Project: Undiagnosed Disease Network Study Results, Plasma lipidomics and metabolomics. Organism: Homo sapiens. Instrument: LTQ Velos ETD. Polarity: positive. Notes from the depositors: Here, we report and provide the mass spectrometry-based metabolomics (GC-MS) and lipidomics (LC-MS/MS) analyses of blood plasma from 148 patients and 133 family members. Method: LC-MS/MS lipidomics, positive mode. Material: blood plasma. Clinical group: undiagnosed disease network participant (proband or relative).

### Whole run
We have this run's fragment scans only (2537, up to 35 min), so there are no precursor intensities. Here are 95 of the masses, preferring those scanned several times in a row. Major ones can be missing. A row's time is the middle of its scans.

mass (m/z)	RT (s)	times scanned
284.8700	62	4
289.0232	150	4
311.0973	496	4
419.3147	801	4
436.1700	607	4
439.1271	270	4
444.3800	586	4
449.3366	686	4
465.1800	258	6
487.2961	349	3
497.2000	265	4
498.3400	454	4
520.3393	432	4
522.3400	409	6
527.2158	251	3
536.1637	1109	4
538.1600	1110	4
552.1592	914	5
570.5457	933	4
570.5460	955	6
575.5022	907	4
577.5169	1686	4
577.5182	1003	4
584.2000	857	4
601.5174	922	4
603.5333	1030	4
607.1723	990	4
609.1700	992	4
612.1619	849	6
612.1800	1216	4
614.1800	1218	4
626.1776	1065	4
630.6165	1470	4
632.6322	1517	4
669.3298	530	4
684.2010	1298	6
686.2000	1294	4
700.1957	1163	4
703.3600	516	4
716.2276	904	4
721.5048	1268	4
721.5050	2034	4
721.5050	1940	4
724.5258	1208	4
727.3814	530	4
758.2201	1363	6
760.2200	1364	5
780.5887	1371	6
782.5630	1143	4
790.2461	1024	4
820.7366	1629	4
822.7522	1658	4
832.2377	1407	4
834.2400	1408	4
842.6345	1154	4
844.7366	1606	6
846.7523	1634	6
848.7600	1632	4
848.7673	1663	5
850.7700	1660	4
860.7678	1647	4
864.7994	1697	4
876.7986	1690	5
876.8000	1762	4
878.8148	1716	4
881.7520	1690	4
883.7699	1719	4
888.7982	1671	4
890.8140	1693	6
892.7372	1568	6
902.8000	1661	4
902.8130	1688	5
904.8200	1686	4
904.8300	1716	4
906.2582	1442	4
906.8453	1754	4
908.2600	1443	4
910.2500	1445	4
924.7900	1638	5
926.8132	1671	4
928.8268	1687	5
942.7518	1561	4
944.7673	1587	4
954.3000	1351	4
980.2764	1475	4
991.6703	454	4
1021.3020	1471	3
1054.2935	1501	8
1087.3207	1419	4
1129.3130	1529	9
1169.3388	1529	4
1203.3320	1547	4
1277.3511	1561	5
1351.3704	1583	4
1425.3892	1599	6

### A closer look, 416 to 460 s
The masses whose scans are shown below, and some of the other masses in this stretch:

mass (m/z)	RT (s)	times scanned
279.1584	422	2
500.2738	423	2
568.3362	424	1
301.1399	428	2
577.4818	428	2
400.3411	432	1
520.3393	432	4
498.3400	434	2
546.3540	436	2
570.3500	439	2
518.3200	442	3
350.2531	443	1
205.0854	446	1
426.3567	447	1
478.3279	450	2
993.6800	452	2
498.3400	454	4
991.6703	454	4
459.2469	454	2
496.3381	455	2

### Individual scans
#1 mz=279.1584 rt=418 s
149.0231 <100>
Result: [M+H]+ of C16H22O4; a weak lead is Dibutyl phthalate, CCCCOC(=O)c1ccccc1C(=O)OCCCC or something close to it. Estimated probability 0.52.
Annotated peaks:
  149.0231 C8H5O3+

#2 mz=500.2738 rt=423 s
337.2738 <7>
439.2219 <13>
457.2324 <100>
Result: Tentatively the lipid LPE 18:2 (C23H44NO7P, [M+Na]+). Estimated probability 0.53.
Annotated peaks:
  457.2324 C21H39NaO7P+
  439.2219 C21H37NaO6P+
  337.2738 C21H37O3+

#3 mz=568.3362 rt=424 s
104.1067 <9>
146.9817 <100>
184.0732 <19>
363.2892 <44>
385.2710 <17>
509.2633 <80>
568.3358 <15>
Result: Likely formula C28H52NO7P ([M+Na]+, ion C28H52NNaO7P+). A better scan would help confirm this. Estimated probability 0.72.
Annotated peaks:
  568.3358 precursor
  509.2633 C25H43NaO7P+
  363.2892 C23H39O3+
  146.9817 C2H5NaO4P+
  104.1067 C5H14NO+

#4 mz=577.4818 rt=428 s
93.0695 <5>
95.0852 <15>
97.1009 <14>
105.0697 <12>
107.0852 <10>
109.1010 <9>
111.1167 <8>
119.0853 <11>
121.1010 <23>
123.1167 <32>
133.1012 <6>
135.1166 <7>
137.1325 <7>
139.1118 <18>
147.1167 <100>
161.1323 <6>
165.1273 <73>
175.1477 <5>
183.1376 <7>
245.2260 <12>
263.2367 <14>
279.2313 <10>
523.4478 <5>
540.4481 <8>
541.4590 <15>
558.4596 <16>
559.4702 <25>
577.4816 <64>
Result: Ion formula C36H65O5+; adduct and structure open. A better scan would help confirm this. Estimated probability 0.92.
Annotated peaks:
  577.4816 precursor
  559.4702 C36H63O4+
  541.4590 C36H61O3+
  279.2313 C18H31O2+
  263.2367 C18H31O+
  245.2260 C18H29+
  183.1376 C11H19O2+
  175.1477 C13H19+
  165.1273 C11H17O+
  161.1323 C12H17+
  147.1167 C11H15+
  139.1118 C9H15O+
  137.1325 C10H17+
  135.1166 C10H15+
  133.1012 C10H13+
  123.1167 C9H15+
  121.1010 C9H13+
  119.0853 C9H11+
  111.1167 C8H15+
  109.1010 C8H13+
  107.0852 C8H11+
  105.0697 C8H9+
  97.1009 C7H13+
  95.0852 C7H11+
  93.0695 C7H9+

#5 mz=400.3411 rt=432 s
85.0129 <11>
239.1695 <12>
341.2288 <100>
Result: Tentative composition C23H46NO4+. Some main peaks are unassigned, so the spectrum may be mixed.

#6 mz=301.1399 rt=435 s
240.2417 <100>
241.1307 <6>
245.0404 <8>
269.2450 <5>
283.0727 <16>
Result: Ion formula C16H22NaO4+; adduct and structure open. This ion alone may not settle the call.

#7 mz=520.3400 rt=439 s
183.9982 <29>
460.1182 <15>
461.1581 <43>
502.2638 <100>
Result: Ion formula C26H51NO7P+; adduct and structure open. A better scan would help confirm this. Some main peaks are unassigned, so the spectrum may be mixed.

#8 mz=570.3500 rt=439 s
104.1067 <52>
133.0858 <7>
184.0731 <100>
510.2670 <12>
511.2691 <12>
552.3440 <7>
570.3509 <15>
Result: Small ions: 133.0858 C6H13O3+, 104.1067 C5H14NO+. Possible markers: 104.1067 (choline). Candidate ion formulas, none certain: C28H54NNaO7P+, score 0.16.

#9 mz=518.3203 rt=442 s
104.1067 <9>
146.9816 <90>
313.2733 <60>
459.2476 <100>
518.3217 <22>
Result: Tentatively the lipid LPC 16:0 (C24H50NO7P, [M+Na]+). Estimated probability 0.64.
Annotated peaks:
  518.3217 precursor
  459.2476 C21H41NaO7P+
  313.2733 C19H37O3+
  146.9816 C2H5NaO4P+
  104.1067 C5H14NO+

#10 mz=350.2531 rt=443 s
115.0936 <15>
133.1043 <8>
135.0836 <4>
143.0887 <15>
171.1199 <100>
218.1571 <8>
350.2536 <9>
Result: Candidate ion formulas, none certain: C18H40NOS2+, score 0.12.

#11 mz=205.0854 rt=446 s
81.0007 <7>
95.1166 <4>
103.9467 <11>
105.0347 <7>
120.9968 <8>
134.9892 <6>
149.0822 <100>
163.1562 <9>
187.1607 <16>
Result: Tentative composition C12H13O3+. A better scan would help confirm this. Some main peaks are unassigned, so the spectrum may be mixed.

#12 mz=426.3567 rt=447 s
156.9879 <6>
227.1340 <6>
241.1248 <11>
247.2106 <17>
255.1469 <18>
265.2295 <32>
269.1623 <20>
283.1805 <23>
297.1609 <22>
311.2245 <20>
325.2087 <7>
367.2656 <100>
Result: Tentative composition C25H48NO4+. A better scan would help confirm this. Some main peaks are unassigned, so the spectrum may be mixed.

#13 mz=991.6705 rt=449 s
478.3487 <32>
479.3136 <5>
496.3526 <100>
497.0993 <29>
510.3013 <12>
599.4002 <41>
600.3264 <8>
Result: Ion formula C48H101N2O14P2+; adduct and structure open. A better scan would help confirm this. Estimated probability 0.96.
Annotated peaks:
  600.3264 C23H56NO12P2+
  496.3526 C28H51NO4P+

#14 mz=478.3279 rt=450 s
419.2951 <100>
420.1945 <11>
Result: Ion formula C24H49NO6P+; adduct and structure open. A better scan would help confirm this.

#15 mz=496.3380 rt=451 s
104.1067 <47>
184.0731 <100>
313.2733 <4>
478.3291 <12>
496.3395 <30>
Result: LPC 16:0, C24H50NO7P, [M+H]+; lysophosphatidylcholine by its class-specific fragments. Branching and the place of the chain on the backbone are not determined.
Annotated peaks:
  496.3395 precursor
  478.3291 C24H49NO6P+
  313.2733 C19H37O3+
  184.0731 C5H15NO4P+
  104.1067 C5H14NO+

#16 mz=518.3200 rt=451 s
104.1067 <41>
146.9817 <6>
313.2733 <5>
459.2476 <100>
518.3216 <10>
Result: Likely the lipid LPC 16:0 (C24H50NO7P, [M+Na]+). Estimated probability 0.73.
Annotated peaks:
  518.3216 precursor
  459.2476 C21H41NaO7P+
  313.2733 C19H37O3+
  146.9817 C2H5NaO4P+
  104.1067 C5H14NO+

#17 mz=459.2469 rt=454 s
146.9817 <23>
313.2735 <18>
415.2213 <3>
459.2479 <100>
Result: [M+Na]+ of C21H41O7P; a weak lead is C=COP(=O)(O)OCC(O)COC(=O)CCCCCCCCCCCCCCC or something close to it. Estimated probability 0.51.
Candidates for C21H41O7P [M+Na]+, with the chance of each:
  C=COP(=O)(O)OCC(O)COC(=O)CCCCCCCCCCCCCCC, p=25%
  CCCCCCCCCCCCCCCC(=O)OCC(O)COP1(=O)OCCO1 (in silico), p=10%
  not listed, p=65%
Annotated peaks:
  459.2479 precursor
  415.2213 C19H37NaO6P+
  313.2735 C19H37O3+
  146.9817 C2H5NaO4P+

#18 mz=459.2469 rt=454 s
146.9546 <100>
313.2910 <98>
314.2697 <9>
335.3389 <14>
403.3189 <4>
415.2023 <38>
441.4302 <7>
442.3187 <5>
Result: Tentative composition C21H41NaO7P+. A better scan would help confirm this.

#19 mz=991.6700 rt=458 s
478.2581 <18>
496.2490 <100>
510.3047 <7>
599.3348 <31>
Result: Elutes with scan 15, and the two masses fit one molecule, C24H50NO7P, as [M+H]+ there and [2M+H]+ here. The ion is then C48H101N2O14P2+.

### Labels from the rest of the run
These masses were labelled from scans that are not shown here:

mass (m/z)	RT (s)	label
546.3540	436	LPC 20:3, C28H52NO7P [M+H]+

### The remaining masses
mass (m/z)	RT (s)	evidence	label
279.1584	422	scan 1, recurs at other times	tentatively Dibutyl phthalate or an isomer, C16H22O4 [M+H]+, usually a lab contaminant (perhaps background, or a peak's tail)
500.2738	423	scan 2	tentatively LPE 18:2, C23H44NO7P [M+Na]+
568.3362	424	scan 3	probably C28H52NO7P [M+Na]+
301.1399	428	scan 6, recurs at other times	probably C16H22NaO4+ (perhaps background, or a peak's tail)
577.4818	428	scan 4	probably C36H65O5+
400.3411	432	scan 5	tentatively C23H46NO4+ (the spectrum may be mixed)
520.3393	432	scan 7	probably C26H51NO7P+ (the spectrum may be mixed)
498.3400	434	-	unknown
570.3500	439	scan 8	unknown
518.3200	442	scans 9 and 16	likely LPC 16:0, C24H50NO7P [M+Na]+
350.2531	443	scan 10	unknown
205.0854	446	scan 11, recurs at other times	tentatively C12H13O3+ (the spectrum may be mixed) (perhaps background, or a peak's tail)
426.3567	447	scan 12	tentatively C25H48NO4+ (the spectrum may be mixed)
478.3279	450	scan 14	probably C24H49NO6P+
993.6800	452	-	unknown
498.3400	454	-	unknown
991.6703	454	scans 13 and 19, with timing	probably [2M+H]+ of the molecule that gives 496.3381 (LPC 16:0)
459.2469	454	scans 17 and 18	tentatively C=COP(=O)(O)OCC(O)COC(=O)CCCCCCCCCCCCCCC or an isomer, C21H41O7P [M+Na]+
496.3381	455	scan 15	LPC 16:0, C24H50NO7P [M+H]+

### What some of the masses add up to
- At 455 s, 2 masses probably come from one molecule, LPC 16:0 (C24H50NO7P): 496.3381 [M+H]+ and 991.6703 [2M+H]+.